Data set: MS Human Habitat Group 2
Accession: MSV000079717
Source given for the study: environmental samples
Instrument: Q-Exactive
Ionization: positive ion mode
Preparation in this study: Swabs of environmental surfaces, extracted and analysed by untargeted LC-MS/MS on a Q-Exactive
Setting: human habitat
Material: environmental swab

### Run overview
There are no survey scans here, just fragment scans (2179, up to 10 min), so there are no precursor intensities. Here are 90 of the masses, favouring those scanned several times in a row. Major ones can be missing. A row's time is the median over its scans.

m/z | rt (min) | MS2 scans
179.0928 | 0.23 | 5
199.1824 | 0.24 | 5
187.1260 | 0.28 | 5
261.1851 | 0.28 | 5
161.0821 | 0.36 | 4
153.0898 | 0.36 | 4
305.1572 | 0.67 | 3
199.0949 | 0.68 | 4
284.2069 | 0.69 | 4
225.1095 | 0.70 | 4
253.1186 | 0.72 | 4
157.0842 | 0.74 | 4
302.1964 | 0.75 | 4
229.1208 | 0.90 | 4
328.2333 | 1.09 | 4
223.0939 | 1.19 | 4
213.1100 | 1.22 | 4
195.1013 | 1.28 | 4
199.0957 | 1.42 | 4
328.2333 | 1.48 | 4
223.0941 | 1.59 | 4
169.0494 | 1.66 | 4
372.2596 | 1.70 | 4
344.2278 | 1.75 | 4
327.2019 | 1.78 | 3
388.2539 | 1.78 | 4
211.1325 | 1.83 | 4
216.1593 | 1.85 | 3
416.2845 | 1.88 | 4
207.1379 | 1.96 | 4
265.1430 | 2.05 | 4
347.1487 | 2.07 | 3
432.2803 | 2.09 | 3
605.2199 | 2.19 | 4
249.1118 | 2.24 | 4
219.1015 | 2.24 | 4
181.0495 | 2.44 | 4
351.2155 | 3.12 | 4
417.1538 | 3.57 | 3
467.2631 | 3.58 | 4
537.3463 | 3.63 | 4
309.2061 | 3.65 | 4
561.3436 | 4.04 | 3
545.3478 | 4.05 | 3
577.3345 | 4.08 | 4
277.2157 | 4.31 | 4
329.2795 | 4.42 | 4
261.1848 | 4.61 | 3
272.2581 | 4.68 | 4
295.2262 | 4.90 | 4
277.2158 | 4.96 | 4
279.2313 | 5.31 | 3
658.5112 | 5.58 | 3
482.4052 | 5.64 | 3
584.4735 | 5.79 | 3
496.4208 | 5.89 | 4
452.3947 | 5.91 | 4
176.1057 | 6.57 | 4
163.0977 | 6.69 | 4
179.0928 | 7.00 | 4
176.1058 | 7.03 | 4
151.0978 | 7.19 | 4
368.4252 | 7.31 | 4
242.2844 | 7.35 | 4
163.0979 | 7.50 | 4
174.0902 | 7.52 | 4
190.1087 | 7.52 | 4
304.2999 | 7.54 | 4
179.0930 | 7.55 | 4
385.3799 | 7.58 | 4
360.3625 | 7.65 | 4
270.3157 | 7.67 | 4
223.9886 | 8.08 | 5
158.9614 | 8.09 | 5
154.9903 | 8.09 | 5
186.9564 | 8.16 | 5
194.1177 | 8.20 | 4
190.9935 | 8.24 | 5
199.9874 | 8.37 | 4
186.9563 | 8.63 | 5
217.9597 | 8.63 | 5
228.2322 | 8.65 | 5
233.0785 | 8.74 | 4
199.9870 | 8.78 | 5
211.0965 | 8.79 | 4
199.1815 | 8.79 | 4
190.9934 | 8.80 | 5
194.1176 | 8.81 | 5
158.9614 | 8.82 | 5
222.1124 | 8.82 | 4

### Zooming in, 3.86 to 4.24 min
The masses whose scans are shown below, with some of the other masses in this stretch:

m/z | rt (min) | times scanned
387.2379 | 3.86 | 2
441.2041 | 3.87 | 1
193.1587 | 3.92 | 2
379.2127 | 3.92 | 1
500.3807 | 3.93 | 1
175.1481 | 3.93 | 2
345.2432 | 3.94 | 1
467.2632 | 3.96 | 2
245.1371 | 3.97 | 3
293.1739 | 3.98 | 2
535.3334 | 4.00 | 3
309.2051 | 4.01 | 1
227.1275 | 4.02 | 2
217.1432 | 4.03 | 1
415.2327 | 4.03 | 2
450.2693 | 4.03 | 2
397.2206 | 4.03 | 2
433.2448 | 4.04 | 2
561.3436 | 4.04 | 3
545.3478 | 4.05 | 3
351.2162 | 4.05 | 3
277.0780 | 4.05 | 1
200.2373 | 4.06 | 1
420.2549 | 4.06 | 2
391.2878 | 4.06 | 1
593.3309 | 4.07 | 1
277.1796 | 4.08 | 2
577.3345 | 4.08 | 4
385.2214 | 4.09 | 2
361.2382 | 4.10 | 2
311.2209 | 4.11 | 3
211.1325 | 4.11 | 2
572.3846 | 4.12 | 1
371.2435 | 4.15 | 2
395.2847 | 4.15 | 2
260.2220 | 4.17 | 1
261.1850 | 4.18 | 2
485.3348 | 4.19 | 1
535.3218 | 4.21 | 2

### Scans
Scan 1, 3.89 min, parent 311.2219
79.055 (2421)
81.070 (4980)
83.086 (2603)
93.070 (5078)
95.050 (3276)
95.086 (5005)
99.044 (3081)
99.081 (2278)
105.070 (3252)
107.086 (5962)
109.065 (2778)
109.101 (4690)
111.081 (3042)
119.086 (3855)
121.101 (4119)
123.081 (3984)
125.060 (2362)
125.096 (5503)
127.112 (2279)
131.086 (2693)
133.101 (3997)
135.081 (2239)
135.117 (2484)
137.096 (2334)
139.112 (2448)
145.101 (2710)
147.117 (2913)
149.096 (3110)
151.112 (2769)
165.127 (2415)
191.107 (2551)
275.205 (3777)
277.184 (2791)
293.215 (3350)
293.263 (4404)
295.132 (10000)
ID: Ion formula C18H31O4+; adduct and structure open.
Chance of each structure for C18H30O4 [M+H]+:
  Sterebin A, CC(=O)C=CC1C(C)(O)C(O)C(O)C2C(C)(C)CCCC21C (17%)
  not listed (83%)
Annotated peaks:
  79.055 = C6H7+
  81.070 = C6H9+
  83.086 = C6H11+
  93.070 = C7H9+
  95.050 = C6H7O+
  95.086 = C7H11+
  99.044 = C5H7O2+
  99.081 = C6H11O+
  105.070 = C8H9+
  107.086 = C8H11+
  109.065 = C7H9O+
  109.101 = C8H13+
  111.081 = C7H11O+
  119.086 = C9H11+
  125.060 = C7H9O2+
  127.112 = C8H15O+
  131.086 = C10H11+
  133.101 = C10H13+
  135.117 = C10H15+
  137.096 = C9H13O+
  139.112 = C9H15O+
  145.101 = C11H13+
  147.117 = C11H15+
  149.096 = C10H13O+
  151.112 = C10H15O+
  165.127 = C11H17O+

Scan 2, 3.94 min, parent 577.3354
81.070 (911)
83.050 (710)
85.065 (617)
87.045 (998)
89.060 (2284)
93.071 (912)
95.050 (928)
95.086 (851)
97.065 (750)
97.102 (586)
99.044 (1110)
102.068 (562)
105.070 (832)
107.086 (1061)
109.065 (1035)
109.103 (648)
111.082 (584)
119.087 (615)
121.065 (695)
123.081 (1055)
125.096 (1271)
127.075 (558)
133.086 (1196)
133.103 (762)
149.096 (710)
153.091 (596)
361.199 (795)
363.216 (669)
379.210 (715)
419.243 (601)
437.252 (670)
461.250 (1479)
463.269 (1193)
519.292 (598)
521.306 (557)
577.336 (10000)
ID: Low-mass fragments fit 149.096 C10H13O+, 133.086 C6H13O3+, 121.065 C8H9O+, 109.065 C7H9O+, 107.086 C8H11+, 105.070 C8H9+, 99.044 C5H7O2+, 97.102 C7H13+, 97.065 C6H9O+, 95.086 C7H11+, 95.050 C6H7O+, 89.060 C4H9O2+, 87.045 C4H7O2+, 85.065 C5H9O+, 81.070 C6H9+. Possible markers: 133.086 (polyethylene glycol unit), 89.060 (polyethylene glycol unit). Formula: undetermined. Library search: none.

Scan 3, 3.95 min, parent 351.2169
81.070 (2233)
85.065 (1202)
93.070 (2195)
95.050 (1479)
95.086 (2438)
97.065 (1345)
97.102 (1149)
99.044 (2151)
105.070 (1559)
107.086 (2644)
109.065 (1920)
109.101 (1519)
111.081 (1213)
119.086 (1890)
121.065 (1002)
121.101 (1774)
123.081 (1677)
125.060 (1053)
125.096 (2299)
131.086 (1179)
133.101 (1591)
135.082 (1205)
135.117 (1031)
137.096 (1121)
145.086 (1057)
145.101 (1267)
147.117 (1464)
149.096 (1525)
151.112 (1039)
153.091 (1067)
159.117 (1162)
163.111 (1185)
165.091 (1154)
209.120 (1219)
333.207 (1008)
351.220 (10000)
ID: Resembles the [M+H-H2O]+ spectrum of FA 18:3;O2 (m/z 293.2111); the precursor differs by +C2H2O2. That gives C20H31O5+. The scaffold is a hypothesis.
Annotated peaks:
  81.070 = C6H9+
  85.065 = C5H9O+
  93.070 = C7H9+
  95.050 = C6H7O+
  95.086 = C7H11+
  97.065 = C6H9O+
  97.102 = C7H13+
  105.070 = C8H9+
  107.086 = C8H11+
  109.065 = C7H9O+
  109.101 = C8H13+
  111.081 = C7H11O+
  119.086 = C9H11+
  121.065 = C8H9O+
  125.060 = C7H9O2+
  131.086 = C10H11+
  133.101 = C10H13+
  135.117 = C10H15+
  137.096 = C9H13O+
  145.101 = C11H13+
  147.117 = C11H15+
  149.096 = C10H13O+
  151.112 = C10H15O+
  153.091 = C9H13O2+
  159.117 = C12H15+
  163.111 = C11H15O+
  165.091 = C10H13O2+
  333.207 = C20H29O4+
  351.220 = C20H31O5+ (precursor)

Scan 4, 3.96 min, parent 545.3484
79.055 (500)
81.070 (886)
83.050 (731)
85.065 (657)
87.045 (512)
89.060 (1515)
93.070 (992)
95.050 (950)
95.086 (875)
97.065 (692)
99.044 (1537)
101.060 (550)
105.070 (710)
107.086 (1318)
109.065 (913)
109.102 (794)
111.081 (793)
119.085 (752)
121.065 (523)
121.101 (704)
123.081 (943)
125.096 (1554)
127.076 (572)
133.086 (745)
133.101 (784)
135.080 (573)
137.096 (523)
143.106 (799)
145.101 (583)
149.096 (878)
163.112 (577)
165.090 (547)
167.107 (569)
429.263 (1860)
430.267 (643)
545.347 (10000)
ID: Low-mass fragments fit 149.096 C10H13O+, 145.101 C11H13+, 133.101 C10H13+, 133.086 C6H13O3+, 127.076 C7H11O2+, 121.065 C8H9O+, 119.085 C9H11+, 111.081 C7H11O+, 109.102 C8H13+, 109.065 C7H9O+, 107.086 C8H11+, 105.070 C8H9+, 101.060 C5H9O2+, 99.044 C5H7O2+, 97.065 C6H9O+, 95.086 C7H11+, 95.050 C6H7O+, 93.070 C7H9+, 89.060 C4H9O2+, 87.045 C4H7O2+, 85.065 C5H9O+, 83.050 C5H7O+, 81.070 C6H9+, 79.055 C6H7+. Possible markers: 133.086 (polyethylene glycol unit), 89.060 (polyethylene glycol unit). Ranked ion formulas (unconfirmed): C32H49O7+ 0.45. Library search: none.

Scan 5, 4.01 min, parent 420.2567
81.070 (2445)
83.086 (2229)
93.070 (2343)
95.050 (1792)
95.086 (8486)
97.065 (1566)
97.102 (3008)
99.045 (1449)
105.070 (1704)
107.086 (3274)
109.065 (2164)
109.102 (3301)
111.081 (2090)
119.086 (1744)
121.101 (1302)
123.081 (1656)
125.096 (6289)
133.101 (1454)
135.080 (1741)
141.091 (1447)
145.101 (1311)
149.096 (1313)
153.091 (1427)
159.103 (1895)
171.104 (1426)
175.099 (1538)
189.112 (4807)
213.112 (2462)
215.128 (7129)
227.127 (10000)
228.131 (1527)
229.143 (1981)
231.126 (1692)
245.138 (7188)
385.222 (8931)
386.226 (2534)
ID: Ion formula probably C20H38NO8+.
Annotated peaks:
  81.070 = C6H9+
  83.086 = C6H11+
  93.070 = C7H9+
  95.050 = C6H7O+
  95.086 = C7H11+
  97.065 = C6H9O+
  97.102 = C7H13+
  99.045 = C5H7O2+
  105.070 = C8H9+
  107.086 = C8H11+
  109.065 = C7H9O+
  109.102 = C8H13+
  111.081 = C7H11O+
  119.086 = C9H11+
  133.101 = C10H13+
  141.091 = C8H13O2+
  145.101 = C11H13+
  149.096 = C10H13O+
  153.091 = C9H13O2+
  159.103 = C11H13N+•
  171.104 = C12H13N+•
  175.099 = C11H13NO+•
  189.112 = C9H17O4+
  213.112 = C11H17O4+
  215.128 = C11H19O4+
  227.127 = C12H19O4+
  229.143 = C12H21O4+
  231.126 = C14H17NO2+•
  245.138 = C12H21O5+
  385.222 = C20H33O7+

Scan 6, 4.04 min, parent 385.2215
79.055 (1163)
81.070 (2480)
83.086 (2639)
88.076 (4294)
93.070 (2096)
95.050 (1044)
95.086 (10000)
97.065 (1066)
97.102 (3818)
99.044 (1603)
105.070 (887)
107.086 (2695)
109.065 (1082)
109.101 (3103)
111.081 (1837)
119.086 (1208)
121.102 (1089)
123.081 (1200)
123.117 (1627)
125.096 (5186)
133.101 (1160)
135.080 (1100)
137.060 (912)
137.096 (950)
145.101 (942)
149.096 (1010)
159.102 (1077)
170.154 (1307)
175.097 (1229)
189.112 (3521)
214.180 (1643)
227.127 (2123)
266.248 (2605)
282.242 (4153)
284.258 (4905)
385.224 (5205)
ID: Ion formula probably C20H33O7+. Another ion of the same compound would help confirm this.
Annotated peaks:
  79.055 = C6H7+
  81.070 = C6H9+
  83.086 = C6H11+
  93.070 = C7H9+
  95.050 = C6H7O+
  95.086 = C7H11+
  97.065 = C6H9O+
  97.102 = C7H13+
  99.044 = C5H7O2+
  105.070 = C8H9+
  107.086 = C8H11+
  109.065 = C7H9O+
  109.101 = C8H13+
  111.081 = C7H11O+
  119.086 = C9H11+
  123.117 = C9H15+
  133.101 = C10H13+
  137.060 = C8H9O2+
  137.096 = C9H13O+
  145.101 = C11H13+
  149.096 = C10H13O+
  159.102 = C8H15O3+
  175.097 = C8H15O4+
  189.112 = C9H17O4+
  227.127 = C12H19O4+
  385.224 = C20H33O7+ (precursor)

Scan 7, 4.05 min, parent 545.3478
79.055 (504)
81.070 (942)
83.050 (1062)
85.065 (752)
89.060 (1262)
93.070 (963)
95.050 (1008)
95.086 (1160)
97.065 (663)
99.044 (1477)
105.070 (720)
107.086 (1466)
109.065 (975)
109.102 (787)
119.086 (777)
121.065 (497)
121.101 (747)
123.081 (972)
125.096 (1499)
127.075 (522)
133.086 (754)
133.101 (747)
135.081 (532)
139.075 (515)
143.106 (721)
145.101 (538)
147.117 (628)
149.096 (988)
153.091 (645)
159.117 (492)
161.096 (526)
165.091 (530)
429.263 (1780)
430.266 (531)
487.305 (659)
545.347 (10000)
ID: Ranked ion formulas (unconfirmed): C32H49O7+ 0.80. Under C32H49O7+: assigned product ions: 487.305 C29H43O6+, 429.263 C26H37O5+, 165.091 C10H13O2+, 161.096 C11H13O+, 159.117 C12H15+, 153.091 C9H13O2+, 149.096 C10H13O+, 147.117 C11H15+, 145.101 C11H13+, 143.106 C8H15O2+, 139.075 C8H11O2+, 133.101 C10H13+, 127.075 C7H11O2+, 121.065 C8H9O+, 119.086 C9H11+, 109.102 C8H13+, 109.065 C7H9O+, 107.086 C8H11+, 105.070 C8H9+, 99.044 C5H7O2+, 97.065 C6H9O+, 95.086 C7H11+, 95.050 C6H7O+, 93.070 C7H9+, 85.065 C5H9O+, 83.050 C5H7O+, 81.070 C6H9+, 79.055 C6H7+. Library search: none. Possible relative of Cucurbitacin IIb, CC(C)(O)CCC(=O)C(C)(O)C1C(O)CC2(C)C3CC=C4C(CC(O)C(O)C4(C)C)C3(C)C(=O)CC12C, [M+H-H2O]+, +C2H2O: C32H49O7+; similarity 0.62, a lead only.

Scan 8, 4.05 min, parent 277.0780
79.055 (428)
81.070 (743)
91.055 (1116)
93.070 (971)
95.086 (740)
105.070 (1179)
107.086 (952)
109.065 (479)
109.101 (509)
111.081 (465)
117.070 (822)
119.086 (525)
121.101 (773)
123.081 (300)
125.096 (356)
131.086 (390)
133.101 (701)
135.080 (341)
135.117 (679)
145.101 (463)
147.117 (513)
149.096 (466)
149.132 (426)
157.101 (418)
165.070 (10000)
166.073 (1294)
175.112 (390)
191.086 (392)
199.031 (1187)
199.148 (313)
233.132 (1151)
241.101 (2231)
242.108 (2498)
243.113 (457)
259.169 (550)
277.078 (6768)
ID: Tentatively (2-Chlorophenyl)diphenylmethanol, OC(c1ccccc1)(c1ccccc1)c1ccccc1Cl (C19H15ClO, [M+H-H2O]+). Class: Triphenyl compounds.
Chance of each structure for C19H15ClO [M+H-H2O]+:
  (2-Chlorophenyl)diphenylmethanol, OC(c1ccccc1)(c1ccccc1)c1ccccc1Cl (66%)
  (4-chlorophenyl)-diphenylmethanol, OC(c1ccccc1)(c1ccccc1)c1ccc(Cl)cc1 (3%)
  not listed (31%)
Annotated peaks:
  79.055 = C6H7+
  91.055 = C7H7+
  93.070 = C7H9+
  105.070 = C8H9+
  117.070 = C9H9+
  165.070 = C13H9+
  199.031 = C13H8Cl+
  241.101 = C19H13+
  242.108 = C19H14+•
  277.078 = C19H14Cl+ (precursor)

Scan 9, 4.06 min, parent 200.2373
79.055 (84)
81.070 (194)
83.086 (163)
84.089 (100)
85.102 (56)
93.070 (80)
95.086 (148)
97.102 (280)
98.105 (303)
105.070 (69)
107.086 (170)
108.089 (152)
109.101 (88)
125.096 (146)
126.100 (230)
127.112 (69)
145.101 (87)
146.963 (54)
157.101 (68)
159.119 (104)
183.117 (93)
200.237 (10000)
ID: Formula: undetermined. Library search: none.

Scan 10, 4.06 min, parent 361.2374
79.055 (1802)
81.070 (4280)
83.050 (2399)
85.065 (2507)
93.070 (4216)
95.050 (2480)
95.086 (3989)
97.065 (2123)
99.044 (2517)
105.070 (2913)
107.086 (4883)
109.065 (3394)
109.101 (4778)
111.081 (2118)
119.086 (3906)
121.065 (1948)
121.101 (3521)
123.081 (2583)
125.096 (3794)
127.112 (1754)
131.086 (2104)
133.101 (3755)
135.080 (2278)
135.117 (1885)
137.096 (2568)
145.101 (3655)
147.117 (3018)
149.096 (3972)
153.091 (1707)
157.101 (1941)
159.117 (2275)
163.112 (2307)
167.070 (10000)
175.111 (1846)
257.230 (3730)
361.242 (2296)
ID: Ion formula C22H33O4+; adduct and structure open.
Annotated peaks:
  79.055 = C6H7+
  81.070 = C6H9+
  83.050 = C5H7O+
  85.065 = C5H9O+
  93.070 = C7H9+
  95.050 = C6H7O+
  95.086 = C7H11+
  97.065 = C6H9O+
  99.044 = C5H7O2+
  105.070 = C8H9+
  107.086 = C8H11+
  109.065 = C7H9O+
  109.101 = C8H13+
  111.081 = C7H11O+
  119.086 = C9H11+
  121.065 = C8H9O+
  127.112 = C8H15O+
  131.086 = C10H11+
  133.101 = C10H13+
  135.117 = C10H15+
  137.096 = C9H13O+
  145.101 = C11H13+
  147.117 = C11H15+
  149.096 = C10H13O+
  153.091 = C9H13O2+
  157.101 = C12H13+
  159.117 = C12H15+
  163.112 = C11H15O+
  167.070 = C9H11O3+
  175.111 = C12H15O+

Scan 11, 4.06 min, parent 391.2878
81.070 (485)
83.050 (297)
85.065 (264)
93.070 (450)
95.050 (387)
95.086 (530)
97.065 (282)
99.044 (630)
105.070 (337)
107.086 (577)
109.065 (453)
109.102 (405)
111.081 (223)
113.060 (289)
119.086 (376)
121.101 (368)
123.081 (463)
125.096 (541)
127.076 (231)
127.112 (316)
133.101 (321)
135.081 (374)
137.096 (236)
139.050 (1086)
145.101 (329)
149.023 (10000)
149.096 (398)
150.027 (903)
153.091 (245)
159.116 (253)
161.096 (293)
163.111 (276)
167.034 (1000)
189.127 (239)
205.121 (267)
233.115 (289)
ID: Low-mass fragments fit 139.050 C6H7N2O2+, 107.086 C8H11+, 99.044 C5H7O2+, 95.086 C7H11+. Ranked ion formulas (unconfirmed): C21H43O4S+ 0.31. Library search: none.

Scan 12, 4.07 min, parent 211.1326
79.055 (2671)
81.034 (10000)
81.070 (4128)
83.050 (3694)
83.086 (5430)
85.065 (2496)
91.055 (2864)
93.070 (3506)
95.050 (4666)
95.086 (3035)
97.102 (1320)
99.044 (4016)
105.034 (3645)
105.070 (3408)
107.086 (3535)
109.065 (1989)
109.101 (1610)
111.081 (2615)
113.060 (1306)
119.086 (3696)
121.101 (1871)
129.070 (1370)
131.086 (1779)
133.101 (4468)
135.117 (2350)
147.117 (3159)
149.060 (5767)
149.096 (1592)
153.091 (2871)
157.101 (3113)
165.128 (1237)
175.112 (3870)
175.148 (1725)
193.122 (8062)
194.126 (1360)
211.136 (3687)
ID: Ion formula C12H19O3+; adduct and structure open.
Annotated peaks:
  79.055 = C6H7+
  81.034 = C5H5O+
  81.070 = C6H9+
  83.050 = C5H7O+
  83.086 = C6H11+
  85.065 = C5H9O+
  91.055 = C7H7+
  93.070 = C7H9+
  95.050 = C6H7O+
  95.086 = C7H11+
  97.102 = C7H13+
  99.044 = C5H7O2+
  105.034 = C7H5O+
  105.070 = C8H9+
  107.086 = C8H11+
  109.065 = C7H9O+
  109.101 = C8H13+
  111.081 = C7H11O+
  113.060 = C6H9O2+
  119.086 = C9H11+
  129.070 = C10H9+
  131.086 = C10H11+
  133.101 = C10H13+
  135.117 = C10H15+
  147.117 = C11H15+
  149.060 = C9H9O2+
  149.096 = C10H13O+
  153.091 = C9H13O2+
  157.101 = C12H13+
  165.128 = C11H17O+
  175.112 = C12H15O+
  193.122 = C12H17O2+

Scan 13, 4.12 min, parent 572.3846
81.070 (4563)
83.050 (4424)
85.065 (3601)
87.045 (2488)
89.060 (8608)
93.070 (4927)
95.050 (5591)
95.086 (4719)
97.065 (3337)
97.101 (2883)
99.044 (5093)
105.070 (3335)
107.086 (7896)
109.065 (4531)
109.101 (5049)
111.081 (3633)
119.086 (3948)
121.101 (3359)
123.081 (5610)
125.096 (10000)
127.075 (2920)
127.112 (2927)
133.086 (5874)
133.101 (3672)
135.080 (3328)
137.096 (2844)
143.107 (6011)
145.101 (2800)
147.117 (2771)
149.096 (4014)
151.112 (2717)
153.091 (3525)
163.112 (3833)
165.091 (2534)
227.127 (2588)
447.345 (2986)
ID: Low-mass fragments fit 163.112 C11H15O+, 151.112 C10H15O+, 147.117 C11H15+, 145.101 C11H13+, 137.096 C9H13O+, 133.101 C10H13+, 133.086 C6H13O3+, 127.112 C8H15O+, 127.075 C7H11O2+, 119.086 C9H11+, 111.081 C7H11O+, 109.101 C8H13+, 109.065 C7H9O+, 107.086 C8H11+, 105.070 C8H9+, 99.044 C5H7O2+, 97.101 C7H13+, 97.065 C6H9O+, 95.086 C7H11+, 95.050 C6H7O+, 93.070 C7H9+, 89.060 C4H9O2+, 87.045 C4H7O2+, 85.065 C5H9O+, 83.050 C5H7O+, 81.070 C6H9+. Possible markers: 133.086 (polyethylene glycol unit), 89.060 (polyethylene glycol unit). Formula: undetermined. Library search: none.

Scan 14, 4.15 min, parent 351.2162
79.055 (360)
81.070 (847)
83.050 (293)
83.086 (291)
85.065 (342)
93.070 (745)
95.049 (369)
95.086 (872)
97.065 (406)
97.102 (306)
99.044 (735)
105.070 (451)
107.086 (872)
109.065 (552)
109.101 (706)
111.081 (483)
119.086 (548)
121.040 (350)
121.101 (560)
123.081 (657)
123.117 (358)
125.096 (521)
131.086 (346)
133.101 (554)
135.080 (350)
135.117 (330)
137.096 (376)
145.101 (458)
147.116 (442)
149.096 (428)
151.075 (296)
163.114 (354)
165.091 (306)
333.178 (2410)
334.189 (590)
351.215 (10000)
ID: Ion formula probably C20H31O5+.
Annotated peaks:
  79.055 = C6H7+
  81.070 = C6H9+
  83.050 = C5H7O+
  83.086 = C6H11+
  85.065 = C5H9O+
  93.070 = C7H9+
  95.049 = C6H7O+
  95.086 = C7H11+
  97.065 = C6H9O+
  97.102 = C7H13+
  99.044 = C5H7O2+
  105.070 = C8H9+
  107.086 = C8H11+
  109.065 = C7H9O+
  109.101 = C8H13+
  111.081 = C7H11O+
  119.086 = C9H11+
  123.117 = C9H15+
  131.086 = C10H11+
  133.101 = C10H13+
  135.117 = C10H15+
  137.096 = C9H13O+
  145.101 = C11H13+
  147.116 = C11H15+
  149.096 = C10H13O+
  151.075 = C9H11O2+
  165.091 = C10H13O2+
  351.215 = C20H31O5+ (precursor)

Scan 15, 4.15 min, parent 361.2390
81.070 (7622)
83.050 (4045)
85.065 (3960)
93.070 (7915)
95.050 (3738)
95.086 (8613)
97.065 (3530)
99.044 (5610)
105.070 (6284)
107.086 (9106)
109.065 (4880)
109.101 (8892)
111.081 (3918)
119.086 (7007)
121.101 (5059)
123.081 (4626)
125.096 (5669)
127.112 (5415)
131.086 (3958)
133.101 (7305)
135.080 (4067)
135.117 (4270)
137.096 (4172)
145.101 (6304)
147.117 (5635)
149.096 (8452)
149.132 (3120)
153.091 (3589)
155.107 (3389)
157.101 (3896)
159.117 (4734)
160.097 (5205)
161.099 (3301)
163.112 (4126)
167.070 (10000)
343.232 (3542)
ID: Ion formula C22H33O4+; adduct and structure open.
Annotated peaks:
  81.070 = C6H9+
  83.050 = C5H7O+
  85.065 = C5H9O+
  93.070 = C7H9+
  95.050 = C6H7O+
  95.086 = C7H11+
  97.065 = C6H9O+
  99.044 = C5H7O2+
  105.070 = C8H9+
  107.086 = C8H11+
  109.065 = C7H9O+
  109.101 = C8H13+
  111.081 = C7H11O+
  119.086 = C9H11+
  127.112 = C8H15O+
  131.086 = C10H11+
  133.101 = C10H13+
  135.117 = C10H15+
  137.096 = C9H13O+
  145.101 = C11H13+
  147.117 = C11H15+
  149.096 = C10H13O+
  149.132 = C11H17+
  153.091 = C9H13O2+
  155.107 = C9H15O2+
  157.101 = C12H13+
  159.117 = C12H15+
  163.112 = C11H15O+
  167.070 = C9H11O3+

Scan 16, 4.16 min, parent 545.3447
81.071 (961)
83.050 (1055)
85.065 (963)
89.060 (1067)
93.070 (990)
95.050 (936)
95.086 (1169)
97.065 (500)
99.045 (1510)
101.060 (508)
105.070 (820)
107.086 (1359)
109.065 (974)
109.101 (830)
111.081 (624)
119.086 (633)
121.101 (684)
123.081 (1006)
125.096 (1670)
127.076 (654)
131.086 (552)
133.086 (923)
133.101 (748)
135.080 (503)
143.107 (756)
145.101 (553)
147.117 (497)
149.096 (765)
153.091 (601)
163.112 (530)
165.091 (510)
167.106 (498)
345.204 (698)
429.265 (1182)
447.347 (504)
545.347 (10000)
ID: Low-mass fragments fit 149.096 C10H13O+, 147.117 C11H15+, 145.101 C11H13+, 143.107 C8H15O2+, 133.101 C10H13+, 133.086 C6H13O3+, 131.086 C10H11+, 127.076 C7H11O2+, 119.086 C9H11+, 111.081 C7H11O+, 109.101 C8H13+, 109.065 C7H9O+, 107.086 C8H11+, 105.070 C8H9+, 101.060 C5H9O2+, 99.045 C5H7O2+, 97.065 C6H9O+, 95.086 C7H11+, 95.050 C6H7O+, 93.070 C7H9+, 89.060 C4H9O2+, 85.065 C5H9O+, 83.050 C5H7O+, 81.071 C6H9+. Possible markers: 133.086 (polyethylene glycol unit), 89.060 (polyethylene glycol unit). Ranked ion formulas (unconfirmed): C30H50NaO7+ 0.26; C32H49O7+ 0.14. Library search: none. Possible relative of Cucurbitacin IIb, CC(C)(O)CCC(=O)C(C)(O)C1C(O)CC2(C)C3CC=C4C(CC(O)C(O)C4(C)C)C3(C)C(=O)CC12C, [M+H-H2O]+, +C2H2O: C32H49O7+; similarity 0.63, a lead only.

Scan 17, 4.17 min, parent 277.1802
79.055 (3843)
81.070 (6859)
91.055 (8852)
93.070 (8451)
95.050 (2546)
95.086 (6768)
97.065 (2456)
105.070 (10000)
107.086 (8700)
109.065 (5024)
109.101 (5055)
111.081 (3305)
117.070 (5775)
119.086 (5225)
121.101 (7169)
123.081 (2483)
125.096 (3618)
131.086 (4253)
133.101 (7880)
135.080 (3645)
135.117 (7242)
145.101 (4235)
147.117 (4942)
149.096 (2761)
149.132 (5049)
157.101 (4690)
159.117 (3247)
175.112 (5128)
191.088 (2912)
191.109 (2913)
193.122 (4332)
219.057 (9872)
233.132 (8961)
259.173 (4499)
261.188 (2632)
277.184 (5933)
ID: C17H25O3+; most likely C17H24O3 as [M+H]+. No structure assigned.
Annotated peaks:
  79.055 = C6H7+
  81.070 = C6H9+
  91.055 = C7H7+
  93.070 = C7H9+
  95.050 = C6H7O+
  95.086 = C7H11+
  97.065 = C6H9O+
  105.070 = C8H9+
  107.086 = C8H11+
  109.065 = C7H9O+
  109.101 = C8H13+
  111.081 = C7H11O+
  117.070 = C9H9+
  119.086 = C9H11+
  131.086 = C10H11+
  133.101 = C10H13+
  135.117 = C10H15+
  145.101 = C11H13+
  147.117 = C11H15+
  149.096 = C10H13O+
  149.132 = C11H17+
  157.101 = C12H13+
  159.117 = C12H15+
  175.112 = C12H15O+
  193.122 = C12H17O2+

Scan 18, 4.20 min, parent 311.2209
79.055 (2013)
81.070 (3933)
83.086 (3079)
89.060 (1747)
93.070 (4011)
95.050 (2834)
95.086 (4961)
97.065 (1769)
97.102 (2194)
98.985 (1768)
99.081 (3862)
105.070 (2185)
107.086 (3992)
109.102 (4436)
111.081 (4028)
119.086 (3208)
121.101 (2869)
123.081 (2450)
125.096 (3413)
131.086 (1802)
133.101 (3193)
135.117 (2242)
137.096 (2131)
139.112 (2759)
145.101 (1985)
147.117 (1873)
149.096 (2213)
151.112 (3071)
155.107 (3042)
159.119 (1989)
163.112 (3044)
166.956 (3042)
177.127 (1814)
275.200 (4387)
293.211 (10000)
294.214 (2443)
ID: Ion formula C18H31O4+; adduct and structure open. Class: Fatty Acyls.
Annotated peaks:
  79.055 = C6H7+
  81.070 = C6H9+
  83.086 = C6H11+
  93.070 = C7H9+
  95.050 = C6H7O+
  95.086 = C7H11+
  97.065 = C6H9O+
  97.102 = C7H13+
  99.081 = C6H11O+
  105.070 = C8H9+
  107.086 = C8H11+
  109.102 = C8H13+
  111.081 = C7H11O+
  119.086 = C9H11+
  131.086 = C10H11+
  133.101 = C10H13+
  135.117 = C10H15+
  137.096 = C9H13O+
  139.112 = C9H15O+
  145.101 = C11H13+
  147.117 = C11H15+
  149.096 = C10H13O+
  151.112 = C10H15O+
  155.107 = C9H15O2+
  163.112 = C11H15O+
  177.127 = C12H17O+
  275.200 = C18H27O2+
  293.211 = C18H29O3+

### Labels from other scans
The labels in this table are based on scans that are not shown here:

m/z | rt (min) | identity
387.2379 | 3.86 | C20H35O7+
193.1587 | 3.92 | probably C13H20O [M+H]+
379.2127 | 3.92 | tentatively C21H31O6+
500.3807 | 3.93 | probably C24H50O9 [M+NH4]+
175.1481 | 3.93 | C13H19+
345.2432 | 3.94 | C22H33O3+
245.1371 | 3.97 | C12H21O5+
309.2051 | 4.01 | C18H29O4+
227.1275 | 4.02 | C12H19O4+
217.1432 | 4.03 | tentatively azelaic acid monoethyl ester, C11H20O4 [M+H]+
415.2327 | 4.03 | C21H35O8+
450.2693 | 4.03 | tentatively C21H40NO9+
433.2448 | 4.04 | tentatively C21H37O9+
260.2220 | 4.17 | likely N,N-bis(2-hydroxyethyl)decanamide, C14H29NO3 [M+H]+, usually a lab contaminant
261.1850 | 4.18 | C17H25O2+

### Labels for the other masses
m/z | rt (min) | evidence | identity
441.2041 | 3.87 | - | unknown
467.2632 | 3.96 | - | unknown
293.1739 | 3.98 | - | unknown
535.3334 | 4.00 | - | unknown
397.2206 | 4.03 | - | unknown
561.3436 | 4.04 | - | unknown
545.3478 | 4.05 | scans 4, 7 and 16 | unknown
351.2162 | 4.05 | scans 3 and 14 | C20H31O5+
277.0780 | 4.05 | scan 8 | tentatively (2-Chlorophenyl)diphenylmethanol, C19H15ClO [M+H-H2O]+
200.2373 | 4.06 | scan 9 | unknown
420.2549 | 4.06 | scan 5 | tentatively C20H38NO8+
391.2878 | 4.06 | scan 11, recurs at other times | unknown (perhaps background, or a peak's tail)
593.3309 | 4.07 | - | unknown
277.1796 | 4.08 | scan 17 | probably C17H24O3 [M+H]+
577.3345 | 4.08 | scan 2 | unknown
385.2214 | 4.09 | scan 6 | tentatively C20H33O7+
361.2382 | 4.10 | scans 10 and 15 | C22H33O4+
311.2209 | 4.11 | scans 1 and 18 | C18H31O4+
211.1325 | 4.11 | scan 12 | C12H19O3+
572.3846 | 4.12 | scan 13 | unknown
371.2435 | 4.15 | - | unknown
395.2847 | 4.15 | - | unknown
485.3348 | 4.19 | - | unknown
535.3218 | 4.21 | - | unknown